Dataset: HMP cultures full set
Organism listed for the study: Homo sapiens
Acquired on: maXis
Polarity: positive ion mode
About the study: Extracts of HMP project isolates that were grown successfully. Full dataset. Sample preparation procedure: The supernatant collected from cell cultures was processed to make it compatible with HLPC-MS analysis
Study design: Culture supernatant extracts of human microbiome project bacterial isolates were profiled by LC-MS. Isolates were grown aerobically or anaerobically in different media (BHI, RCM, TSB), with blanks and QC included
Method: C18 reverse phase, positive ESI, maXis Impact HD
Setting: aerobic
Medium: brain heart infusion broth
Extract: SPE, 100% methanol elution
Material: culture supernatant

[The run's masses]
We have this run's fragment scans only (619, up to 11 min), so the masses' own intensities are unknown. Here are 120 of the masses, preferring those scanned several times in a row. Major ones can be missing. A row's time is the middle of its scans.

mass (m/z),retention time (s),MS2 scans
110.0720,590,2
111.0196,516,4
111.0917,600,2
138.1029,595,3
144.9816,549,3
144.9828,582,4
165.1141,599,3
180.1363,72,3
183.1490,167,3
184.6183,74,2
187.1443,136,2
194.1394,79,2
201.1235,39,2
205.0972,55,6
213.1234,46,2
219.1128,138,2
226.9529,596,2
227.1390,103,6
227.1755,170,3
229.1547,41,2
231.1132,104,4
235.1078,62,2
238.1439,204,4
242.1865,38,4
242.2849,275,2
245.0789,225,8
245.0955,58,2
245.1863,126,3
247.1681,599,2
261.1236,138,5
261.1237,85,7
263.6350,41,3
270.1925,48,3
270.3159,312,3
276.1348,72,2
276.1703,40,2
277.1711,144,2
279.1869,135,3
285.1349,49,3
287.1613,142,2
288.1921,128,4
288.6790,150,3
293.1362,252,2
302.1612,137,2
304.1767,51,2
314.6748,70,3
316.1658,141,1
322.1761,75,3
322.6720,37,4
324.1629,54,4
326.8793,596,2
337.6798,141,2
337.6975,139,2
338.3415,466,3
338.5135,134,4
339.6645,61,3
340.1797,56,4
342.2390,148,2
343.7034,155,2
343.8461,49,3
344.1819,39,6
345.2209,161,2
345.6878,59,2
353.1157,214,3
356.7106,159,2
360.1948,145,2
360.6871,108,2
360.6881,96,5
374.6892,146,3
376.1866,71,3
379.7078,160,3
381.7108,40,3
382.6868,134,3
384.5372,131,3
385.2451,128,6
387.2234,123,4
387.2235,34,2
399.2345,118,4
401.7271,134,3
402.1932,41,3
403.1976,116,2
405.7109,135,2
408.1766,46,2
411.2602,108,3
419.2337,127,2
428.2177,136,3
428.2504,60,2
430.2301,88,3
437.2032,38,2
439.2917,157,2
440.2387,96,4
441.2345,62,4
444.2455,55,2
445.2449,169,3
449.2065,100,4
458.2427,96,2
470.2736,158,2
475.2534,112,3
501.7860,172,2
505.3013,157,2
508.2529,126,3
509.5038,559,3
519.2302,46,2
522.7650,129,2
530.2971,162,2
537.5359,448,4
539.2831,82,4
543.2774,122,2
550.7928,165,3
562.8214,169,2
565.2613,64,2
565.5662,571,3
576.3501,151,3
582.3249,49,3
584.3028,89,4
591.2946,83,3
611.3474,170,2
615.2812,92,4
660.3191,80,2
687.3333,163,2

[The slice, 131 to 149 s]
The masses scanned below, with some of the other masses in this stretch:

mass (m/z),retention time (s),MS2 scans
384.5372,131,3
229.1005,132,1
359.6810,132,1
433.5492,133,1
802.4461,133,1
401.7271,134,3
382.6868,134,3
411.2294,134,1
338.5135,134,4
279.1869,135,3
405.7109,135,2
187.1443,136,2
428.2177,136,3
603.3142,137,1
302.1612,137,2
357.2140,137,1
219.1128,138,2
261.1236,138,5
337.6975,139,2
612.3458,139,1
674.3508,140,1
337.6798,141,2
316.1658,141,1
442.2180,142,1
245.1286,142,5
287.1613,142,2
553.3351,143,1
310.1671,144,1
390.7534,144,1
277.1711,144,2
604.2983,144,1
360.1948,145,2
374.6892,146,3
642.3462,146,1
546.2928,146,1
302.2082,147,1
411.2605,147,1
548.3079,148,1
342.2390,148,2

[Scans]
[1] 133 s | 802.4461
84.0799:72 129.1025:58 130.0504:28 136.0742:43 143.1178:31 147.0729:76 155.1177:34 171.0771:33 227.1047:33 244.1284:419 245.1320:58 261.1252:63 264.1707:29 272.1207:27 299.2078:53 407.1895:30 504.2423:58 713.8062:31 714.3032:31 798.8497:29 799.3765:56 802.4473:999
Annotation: Likely formula C38H59N9O10 ([M+H]+, ion C38H60N9O10+). Estimated probability 0.79.
Fragment ions:
- 84.0799 C5H10N+
- 129.1025 C6H13N2O+
- 130.0504 C5H8NO3+
- 143.1178 C7H15N2O+
- 155.1177 C8H15N2O+
- 171.0771 C7H11N2O3+
- 264.1707 C14H22N3O2+
- 299.2078 C14H27N4O3+
- 802.4473 C38H60N9O10+ precursor

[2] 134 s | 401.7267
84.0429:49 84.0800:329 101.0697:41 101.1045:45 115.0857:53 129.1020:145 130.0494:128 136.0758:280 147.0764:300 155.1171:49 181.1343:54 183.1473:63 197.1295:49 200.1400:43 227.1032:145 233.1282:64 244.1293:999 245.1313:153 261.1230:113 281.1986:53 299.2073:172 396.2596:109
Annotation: Small ions: 130.0494 C5H8NO3+, 115.0857 C5H11N2O+, 84.0800 C5H10N+. Commonly read as 84.0800 (lysine or pipecolate immonium), though other structures fit. No formula scored well. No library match.

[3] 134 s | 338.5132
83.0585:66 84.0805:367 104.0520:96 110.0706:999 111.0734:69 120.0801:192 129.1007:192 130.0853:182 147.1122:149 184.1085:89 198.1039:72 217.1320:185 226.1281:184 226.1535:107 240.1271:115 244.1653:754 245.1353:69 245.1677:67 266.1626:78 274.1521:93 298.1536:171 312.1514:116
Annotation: Small ions: 84.0805 C5H10N+. Commonly read as 84.0805 (lysine or pipecolate immonium), though other structures fit. No formula scored well. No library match.

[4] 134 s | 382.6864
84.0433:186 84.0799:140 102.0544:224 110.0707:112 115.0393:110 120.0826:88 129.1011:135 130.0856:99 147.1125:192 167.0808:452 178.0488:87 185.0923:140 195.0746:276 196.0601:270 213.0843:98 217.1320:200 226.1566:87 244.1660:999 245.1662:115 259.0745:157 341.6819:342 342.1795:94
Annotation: Small ions: 115.0393 C5H7O3+, 102.0544 C4H8NO2+, 84.0799 C5H10N+. No formula scored well. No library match.

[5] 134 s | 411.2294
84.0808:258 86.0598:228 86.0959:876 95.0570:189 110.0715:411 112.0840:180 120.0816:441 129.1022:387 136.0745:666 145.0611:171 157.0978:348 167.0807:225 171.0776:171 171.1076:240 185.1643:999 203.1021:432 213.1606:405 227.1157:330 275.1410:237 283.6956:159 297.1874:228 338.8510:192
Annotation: Small ions: 86.0959 C5H12N+, 86.0598 C4H8NO+, 84.0808 C5H10N+. Commonly read as 86.0959 (leucine or isoleucine immonium), 84.0808 (lysine or pipecolate immonium), though other structures fit. No formula scored well. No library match.

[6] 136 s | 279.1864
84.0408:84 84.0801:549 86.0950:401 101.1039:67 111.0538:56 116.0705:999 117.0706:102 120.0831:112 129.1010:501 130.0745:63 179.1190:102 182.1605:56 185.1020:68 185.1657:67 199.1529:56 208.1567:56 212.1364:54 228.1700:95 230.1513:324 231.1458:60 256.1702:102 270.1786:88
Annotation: Best ion formula, uncertain: C19H23N2+. This scan alone may not settle the call. Much of the strong signal is not assigned to this ion.

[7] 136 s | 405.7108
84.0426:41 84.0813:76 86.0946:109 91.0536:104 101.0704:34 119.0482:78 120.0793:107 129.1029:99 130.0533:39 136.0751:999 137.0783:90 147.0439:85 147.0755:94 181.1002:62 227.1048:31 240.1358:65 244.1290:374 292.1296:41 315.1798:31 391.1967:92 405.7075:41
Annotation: Small ions: 147.0755 C5H11N2O3+, 129.1029 C6H13N2O+, 91.0536 C7H7+, 84.0813 C5H10N+. No formula scored well. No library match.

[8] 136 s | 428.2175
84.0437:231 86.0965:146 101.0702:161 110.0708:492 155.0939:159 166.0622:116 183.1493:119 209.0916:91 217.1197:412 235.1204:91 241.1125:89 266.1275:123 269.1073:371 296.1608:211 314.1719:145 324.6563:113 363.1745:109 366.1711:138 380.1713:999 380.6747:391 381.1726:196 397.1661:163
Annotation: Small ions: 101.0702 C4H9N2O+, 86.0965 C5H12N+, 84.0437 C4H6NO+. Commonly read as 84.0437 (glutamate or glutamine fragment), though other structures fit. No formula scored well. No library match.

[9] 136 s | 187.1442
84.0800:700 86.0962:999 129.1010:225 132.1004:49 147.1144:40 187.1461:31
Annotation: Likely formula C9H18N2O2 ([M+H]+, ion C9H19N2O2+). Estimated probability 0.82. Class: Carboxylic acids and derivatives.
Fragment ions:
- 84.0800 C5H10N+ (C4H9NO2 lost)
- 86.0962 C5H12N+ (C4H7NO2 lost)
- 129.1010 C6H13N2O+ (C3H6O lost)
- 132.1004 C6H14NO2+ (C3H5N lost)

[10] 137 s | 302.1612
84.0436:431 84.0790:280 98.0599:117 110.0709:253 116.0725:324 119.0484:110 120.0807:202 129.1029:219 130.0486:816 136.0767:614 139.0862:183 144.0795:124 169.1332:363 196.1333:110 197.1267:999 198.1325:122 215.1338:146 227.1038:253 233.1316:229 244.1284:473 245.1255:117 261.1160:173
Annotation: Small ions: 129.1029 C6H13N2O+. No formula scored well. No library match.

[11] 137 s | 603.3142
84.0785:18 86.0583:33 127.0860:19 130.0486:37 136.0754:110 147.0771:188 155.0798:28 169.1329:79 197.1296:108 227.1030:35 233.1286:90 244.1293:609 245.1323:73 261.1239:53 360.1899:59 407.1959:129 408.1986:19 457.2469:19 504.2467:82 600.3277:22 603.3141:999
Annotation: [M+H]+ of C29H42N6O8; probably CC(C)C(N)C(=O)N1CCCC1C(=O)NC(Cc1ccc(O)cc1)C(=O)N1CCCC1C(=O)NC(CCC(N)=O)C(=O)O or a near isomer. Estimated probability 0.75. Class: Polypeptides.
Fragment ions:
- 130.0486 C5H8NO3+
- 136.0754 C8H10NO+
- 147.0771 C5H11N2O3+
- 169.1329 C9H17N2O+
- 233.1286 C13H17N2O2+
- 244.1293 C10H18N3O4+
- 261.1239 C14H17N2O3+
- 360.1899 C19H26N3O4+
- 407.1959 C24H27N2O4+ (C5H16N4O4 lost)
- 603.3141 C29H43N6O8+ precursor

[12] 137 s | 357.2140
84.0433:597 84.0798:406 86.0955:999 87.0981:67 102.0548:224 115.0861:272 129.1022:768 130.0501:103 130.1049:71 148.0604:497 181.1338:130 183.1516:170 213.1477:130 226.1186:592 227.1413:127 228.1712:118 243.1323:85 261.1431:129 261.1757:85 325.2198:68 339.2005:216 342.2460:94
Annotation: Likely formula C16H28N4O5 ([M+H]+, ion C16H29N4O5+). Estimated probability 0.86.
Fragment ions:
- 84.0433 C4H6NO+
- 84.0798 C5H10N+
- 86.0955 C5H12N+
- 102.0548 C4H8NO2+
- 115.0861 C5H11N2O+
- 129.1022 C6H13N2O+
- 130.0501 C5H8NO3+
- 148.0604 C5H10NO4+
- 181.1338 C10H17N2O+ (C6H12N2O4 lost)
- 213.1477 C12H21O3+ (C4H8N4O2 lost)
- 226.1186 C10H16N3O3+ (C6H13NO2 lost)
- 227.1413 C14H17N3+•
- 243.1323 C11H19N2O4+ (C5H10N2O lost)
- 261.1431 C11H21N2O5+ (C5H8N2 lost)
- 339.2005 C16H27N4O4+ (H2O lost)

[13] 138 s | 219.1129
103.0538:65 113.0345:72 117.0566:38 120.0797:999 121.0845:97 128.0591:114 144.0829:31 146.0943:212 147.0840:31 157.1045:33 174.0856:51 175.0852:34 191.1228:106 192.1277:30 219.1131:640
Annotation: Likely formula C12H14N2O2 ([M+H]+, ion C12H15N2O2+). Estimated probability 0.92. Class: Carboxylic acids and derivatives. This scan alone may not settle the call.
Fragment ions:
- 103.0538 C8H7+ (C4H8N2O2 lost)
- 113.0345 C4H5N2O2+ (C8H10 lost)
- 219.1131 C12H15N2O2+ precursor
Possible structures for C12H14N2O2 [M+H]+ (probability):
- 47% Cyclo(L-Phe-Ala), CC1NC(=O)C(Cc2ccccc2)NC1=O
- 53% other

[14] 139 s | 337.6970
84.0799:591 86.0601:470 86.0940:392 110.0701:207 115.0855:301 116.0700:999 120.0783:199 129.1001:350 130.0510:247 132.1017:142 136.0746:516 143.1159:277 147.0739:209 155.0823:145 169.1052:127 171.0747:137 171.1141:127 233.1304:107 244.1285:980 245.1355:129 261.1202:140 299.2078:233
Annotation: Small ions: 116.0700 C5H10NO2+, 115.0855 C5H11N2O+, 86.0601 C4H8NO+, 84.0799 C5H10N+. Commonly read as 84.0799 (lysine or pipecolate immonium), though other structures fit. No formula scored well. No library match.

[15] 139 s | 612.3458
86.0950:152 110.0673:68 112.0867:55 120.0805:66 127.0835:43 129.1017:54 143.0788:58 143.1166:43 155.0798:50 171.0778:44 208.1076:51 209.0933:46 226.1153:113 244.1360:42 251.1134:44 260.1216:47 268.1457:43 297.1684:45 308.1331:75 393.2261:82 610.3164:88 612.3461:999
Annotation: Likely formula C26H45N9O8 ([M+H]+, ion C26H46N9O8+). This scan alone may not settle the call. Estimated probability 0.90.
Fragment ions:
- 86.0950 C5H12N+
- 112.0867 C5H10N3+
- 129.1017 C6H13N2O+
- 143.1166 C7H15N2O+
- 155.0798 C5H9N5O+•
- 171.0778 C10H9N3+•
- 208.1076 C10H14N3O2+
- 209.0933 C13H11N3+•
- 612.3461 C26H46N9O8+ precursor

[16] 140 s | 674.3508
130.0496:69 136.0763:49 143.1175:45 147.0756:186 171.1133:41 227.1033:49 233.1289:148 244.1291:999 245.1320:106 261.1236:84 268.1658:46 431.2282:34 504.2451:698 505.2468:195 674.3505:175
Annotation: [M+H]+ of C32H47N7O9; a weak lead is CC(N)C(=O)NC(C(=O)N1CCCC1C(=O)NC(Cc1ccc(O)cc1)C(=O)N1CCCC1C(=O)NC(CCC(N)=O)C(=O)O)C(C)C or something close to it. Estimated probability 0.51.
Fragment ions:
- 130.0496 C5H8NO3+
- 136.0763 C8H10NO+
- 143.1175 C7H15N2O+
- 147.0756 C5H11N2O3+
- 171.1133 C8H15N2O2+
- 233.1289 C13H17N2O2+
- 261.1236 C14H17N2O3+
- 268.1658 C13H22N3O3+
- 674.3505 C32H48N7O9+ precursor

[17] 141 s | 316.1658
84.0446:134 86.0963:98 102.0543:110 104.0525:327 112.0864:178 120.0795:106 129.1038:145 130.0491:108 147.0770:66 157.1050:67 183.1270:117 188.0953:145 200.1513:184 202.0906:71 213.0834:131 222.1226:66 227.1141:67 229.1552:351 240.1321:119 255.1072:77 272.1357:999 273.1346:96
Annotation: Small ions: 130.0491 C5H8NO3+, 102.0543 C4H8NO2+, 86.0963 C5H12N+, 84.0446 C4H6NO+. No formula scored well. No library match.

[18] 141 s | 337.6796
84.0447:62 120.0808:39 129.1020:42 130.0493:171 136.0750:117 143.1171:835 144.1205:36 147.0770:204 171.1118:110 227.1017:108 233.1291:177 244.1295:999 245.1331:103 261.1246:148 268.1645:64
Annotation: Small ions: 130.0493 C5H8NO3+, 84.0447 C4H6NO+. No formula scored well. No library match.

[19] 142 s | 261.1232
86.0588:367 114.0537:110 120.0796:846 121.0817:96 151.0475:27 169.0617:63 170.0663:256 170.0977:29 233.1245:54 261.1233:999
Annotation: [M+H]+ of C14H16N2O3; best candidate, uncertain: cyclo(Phe-4-Hyp), O=C1C(Cc2ccccc2)N=C(O)C2CC(O)CN12. Estimated probability 0.70. Class: Carboxylic acids and derivatives.
Fragment ions:
- 86.0588 C4H8NO+ (C10H9NO2 lost)
- 114.0537 C5H8NO2+ (C9H9NO lost)
- 261.1233 C14H17N2O3+ precursor
Possible structures for C14H16N2O3 [M+H]+ (probability):
- 70% cyclo(Phe-4-Hyp), O=C1C(Cc2ccccc2)N=C(O)C2CC(O)CN12
- 10% cyclo(-L-Phe-D-6-Hyp), O=C1C(Cc2ccccc2)N=C(O)C2(O)CCCN12
- 20% other

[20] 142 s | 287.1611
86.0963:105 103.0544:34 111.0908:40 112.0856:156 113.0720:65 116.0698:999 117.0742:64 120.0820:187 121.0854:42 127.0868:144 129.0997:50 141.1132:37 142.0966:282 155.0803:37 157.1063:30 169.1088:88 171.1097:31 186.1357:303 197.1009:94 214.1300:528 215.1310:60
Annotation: Small ions: 127.0868 C6H11N2O+, 116.0698 C5H10NO2+, 86.0963 C5H12N+. No formula scored well. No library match.

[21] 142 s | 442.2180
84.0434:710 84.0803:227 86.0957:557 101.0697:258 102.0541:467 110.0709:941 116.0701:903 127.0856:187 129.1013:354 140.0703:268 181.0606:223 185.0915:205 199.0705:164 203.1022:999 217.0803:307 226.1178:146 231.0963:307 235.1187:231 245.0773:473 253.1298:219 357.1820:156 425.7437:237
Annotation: Small ions: 116.0701 C5H10NO2+, 102.0541 C4H8NO2+, 101.0697 C4H9N2O+, 86.0957 C5H12N+, 84.0803 C5H10N+. Commonly read as 86.0957 (leucine or isoleucine immonium), 84.0803 (lysine or pipecolate immonium), though other structures fit. Tentative formulas, best first: C20H32N3O8+ 0.10. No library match.

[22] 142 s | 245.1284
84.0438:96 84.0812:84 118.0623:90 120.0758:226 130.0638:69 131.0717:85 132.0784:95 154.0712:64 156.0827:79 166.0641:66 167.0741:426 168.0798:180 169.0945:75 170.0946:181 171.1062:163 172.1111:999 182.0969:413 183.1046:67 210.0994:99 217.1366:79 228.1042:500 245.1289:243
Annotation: Likely formula C14H16N2O2 ([M+H]+, ion C14H17N2O2+). This scan alone may not settle the call. Estimated probability 0.77.
Fragment ions:
- 84.0438 C4H6NO+ (C10H11NO lost)
- 84.0812 C5H10N+ (C9H7NO2 lost)
- 130.0638 C9H8N+ (C5H9NO2 lost)
- 166.0641 C12H8N+
- 172.1111 C12H14N+ (C2H3NO2 lost)
- 182.0969 C13H12N+ (CH5NO2 lost)
- 245.1289 C14H17N2O2+ precursor
Possible structures for C14H16N2O2 [M+H]+ (probability):
- 18% CCC1NC(C(=O)O)Cc2c1[nH]c1ccccc21
- 4% CC1(C)NC(C(=O)O)Cc2c1[nH]c1ccccc21
- 78% other

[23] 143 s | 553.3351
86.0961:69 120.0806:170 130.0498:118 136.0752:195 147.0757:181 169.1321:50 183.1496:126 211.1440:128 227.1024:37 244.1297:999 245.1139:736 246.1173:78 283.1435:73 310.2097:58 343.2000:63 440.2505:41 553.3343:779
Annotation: [M+H]+ of C26H44N6O7; a weak lead is CC(C)CC(N)C(=O)N1CCCC1C(=O)NC(C(=O)N1CCCC1C(=O)NC(CCC(N)=O)C(=O)O)C(C)C or something close to it. Estimated probability 0.58.
Fragment ions:
- 86.0961 C5H12N+
- 130.0498 C5H8NO3+
- 136.0752 C8H10NO+
- 147.0757 C5H11N2O3+
- 169.1321 C9H17N2O+
- 183.1496 C10H19N2O+
- 211.1440 C11H19N2O2+
- 283.1435 C17H19N2O2+
- 343.2000 C20H27N2O3+
- 553.3343 C26H45N6O7+ precursor

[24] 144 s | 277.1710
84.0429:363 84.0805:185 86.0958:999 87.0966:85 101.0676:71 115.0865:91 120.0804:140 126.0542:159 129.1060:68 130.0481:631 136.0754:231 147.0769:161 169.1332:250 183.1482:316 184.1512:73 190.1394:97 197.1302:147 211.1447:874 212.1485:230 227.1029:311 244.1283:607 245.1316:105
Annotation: Small ions: 115.0865 C5H11N2O+, 86.0958 C5H12N+, 84.0805 C5H10N+. Commonly read as 86.0958 (leucine or isoleucine immonium), 84.0805 (lysine or pipecolate immonium), though other structures fit. No formula scored well. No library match.

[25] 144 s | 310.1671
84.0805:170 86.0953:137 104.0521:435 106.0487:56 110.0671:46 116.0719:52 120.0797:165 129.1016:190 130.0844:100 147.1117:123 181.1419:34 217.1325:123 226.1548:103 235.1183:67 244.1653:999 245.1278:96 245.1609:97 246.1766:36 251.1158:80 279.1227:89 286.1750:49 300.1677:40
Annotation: Small ions: 106.0487 C3H8NO3+, 86.0953 C5H12N+, 84.0805 C5H10N+. Commonly read as 84.0805 (lysine or pipecolate immonium), though other structures fit. No formula scored well. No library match.

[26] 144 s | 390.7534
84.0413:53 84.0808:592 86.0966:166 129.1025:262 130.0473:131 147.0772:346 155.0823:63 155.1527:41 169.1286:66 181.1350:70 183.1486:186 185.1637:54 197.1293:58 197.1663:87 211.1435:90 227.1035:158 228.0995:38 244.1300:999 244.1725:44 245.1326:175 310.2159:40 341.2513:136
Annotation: Small ions: 129.1025 C6H13N2O+, 86.0966 C5H12N+, 84.0808 C5H10N+. Commonly read as 86.0966 (leucine or isoleucine immonium), 84.0808 (lysine or pipecolate immonium), though other structures fit. No formula scored well. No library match.

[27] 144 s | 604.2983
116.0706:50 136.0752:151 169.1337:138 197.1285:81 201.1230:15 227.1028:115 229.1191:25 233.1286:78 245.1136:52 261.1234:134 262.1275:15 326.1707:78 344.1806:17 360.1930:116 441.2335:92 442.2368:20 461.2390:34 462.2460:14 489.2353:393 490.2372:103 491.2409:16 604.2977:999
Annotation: [M+H]+ of C29H41N5O9; probably beta-casochemotide-1, CC(C)C(NC(=O)C1CCCN1C(=O)C(N)Cc1ccc(O)cc1)C(=O)NC(CCC(=O)O)C(=O)N1CCCC1C(=O)O or a near isomer. Estimated probability 0.77. Class: Polypeptides.
Fragment ions:
- 116.0706 C5H10NO2+
- 136.0752 C8H10NO+
- 169.1337 C9H17N2O+
- 197.1285 C10H17N2O2+
- 227.1028 C10H15N2O4+
- 229.1191 C10H17N2O4+
- 233.1286 C13H17N2O2+
- 245.1136 C10H17N2O5+
- 261.1234 C14H17N2O3+
- 326.1707 C15H24N3O5+
- 344.1806 C15H26N3O6+
- 441.2335 C20H33N4O7+ (C9H9NO2 lost)
- 604.2977 C29H42N5O9+ precursor

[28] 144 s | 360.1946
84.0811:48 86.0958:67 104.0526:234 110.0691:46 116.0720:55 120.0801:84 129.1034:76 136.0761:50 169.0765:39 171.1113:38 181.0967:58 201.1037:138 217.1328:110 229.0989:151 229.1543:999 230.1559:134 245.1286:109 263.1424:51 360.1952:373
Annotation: Likely formula C16H29N3O4S ([M+H]+, ion C16H30N3O4S+). Estimated probability 0.91.
Fragment ions:
- 84.0811 C5H10N+
- 86.0958 C5H12N+
- 104.0526 C4H10NS+
- 136.0761 C8H10NO+
- 181.0967 C9H13N2O2+ (C7H17NO2S lost)
- 201.1037 C9H17N2OS+ (C7H13NO3 lost)
- 217.1328 C13H17N2O+
- 229.0989 C10H17N2O2S+ (C6H13NO2 lost)
- 229.1543 C11H21N2O3+ (C5H9NOS lost)
- 245.1286 C14H17N2O2+
- 263.1424 C11H23N2O3S+ (C5H7NO lost)
- 360.1952 C16H30N3O4S+ precursor
Possible structures for C16H29N3O4S [M+H]+ (probability):
- 26% Met-Pro-Ile, CCC(C)C(NC(=O)C1CCCN1C(=O)C(N)CCSC)C(=O)O
- 21% Met-Pro-Leu, CSCCC(N)C(=O)N1CCCC1C(=O)NC(CC(C)C)C(=O)O
- 53% other

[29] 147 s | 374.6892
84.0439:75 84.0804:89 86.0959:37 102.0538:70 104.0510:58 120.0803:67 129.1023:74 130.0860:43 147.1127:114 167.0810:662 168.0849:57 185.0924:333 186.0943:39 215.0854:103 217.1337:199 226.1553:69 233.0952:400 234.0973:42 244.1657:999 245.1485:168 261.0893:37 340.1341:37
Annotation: Small ions: 102.0538 C4H8NO2+, 84.0804 C5H10N+, 84.0439 C4H6NO+. No formula scored well. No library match.

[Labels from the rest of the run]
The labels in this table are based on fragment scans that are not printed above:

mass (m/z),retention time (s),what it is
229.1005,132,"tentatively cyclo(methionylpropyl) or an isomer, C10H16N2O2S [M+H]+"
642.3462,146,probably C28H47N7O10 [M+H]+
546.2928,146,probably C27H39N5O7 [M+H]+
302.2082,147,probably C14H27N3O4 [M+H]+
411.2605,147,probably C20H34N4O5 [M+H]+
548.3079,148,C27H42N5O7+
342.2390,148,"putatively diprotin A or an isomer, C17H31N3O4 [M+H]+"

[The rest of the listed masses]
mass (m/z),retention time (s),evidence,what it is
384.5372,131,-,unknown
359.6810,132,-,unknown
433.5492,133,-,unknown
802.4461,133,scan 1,probably C38H59N9O10 [M+H]+
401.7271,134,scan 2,unknown
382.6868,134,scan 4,unknown
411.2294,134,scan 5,unknown
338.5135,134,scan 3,unknown
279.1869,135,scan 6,tentatively C19H23N2+ (the spectrum may be mixed)
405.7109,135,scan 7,unknown
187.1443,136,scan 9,probably C9H18N2O2 [M+H]+
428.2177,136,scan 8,unknown
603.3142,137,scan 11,"likely CC(C)C(N)C(=O)N1CCCC1C(=O)NC(Cc1ccc(O)cc1)C(=O)N1CCCC1C(=O)NC(CCC(N)=O)C(=O)O or an isomer, C29H42N6O8 [M+H]+"
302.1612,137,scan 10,unknown
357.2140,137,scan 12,probably C16H28N4O5 [M+H]+
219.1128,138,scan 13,probably C12H14N2O2 [M+H]+
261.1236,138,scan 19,"tentatively cyclo(Phe-4-Hyp), C14H16N2O3 [M+H]+"
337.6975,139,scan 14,unknown
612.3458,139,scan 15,probably C26H45N9O8 [M+H]+
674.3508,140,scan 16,"tentatively CC(N)C(=O)NC(C(=O)N1CCCC1C(=O)NC(Cc1ccc(O)cc1)C(=O)N1CCCC1C(=O)NC(CCC(N)=O)C(=O)O)C(C)C or an isomer, C32H47N7O9 [M+H]+"
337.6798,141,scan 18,unknown
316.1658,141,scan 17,unknown
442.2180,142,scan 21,unknown
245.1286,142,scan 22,probably C14H16N2O2 [M+H]+
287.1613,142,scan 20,unknown
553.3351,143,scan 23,"tentatively CC(C)CC(N)C(=O)N1CCCC1C(=O)NC(C(=O)N1CCCC1C(=O)NC(CCC(N)=O)C(=O)O)C(C)C or an isomer, C26H44N6O7 [M+H]+"
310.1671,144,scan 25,unknown
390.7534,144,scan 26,unknown
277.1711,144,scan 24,unknown
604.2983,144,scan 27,"likely beta-casochemotide-1 or an isomer, C29H41N5O9 [M+H]+"
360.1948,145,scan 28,probably C16H29N3O4S [M+H]+
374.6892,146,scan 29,unknown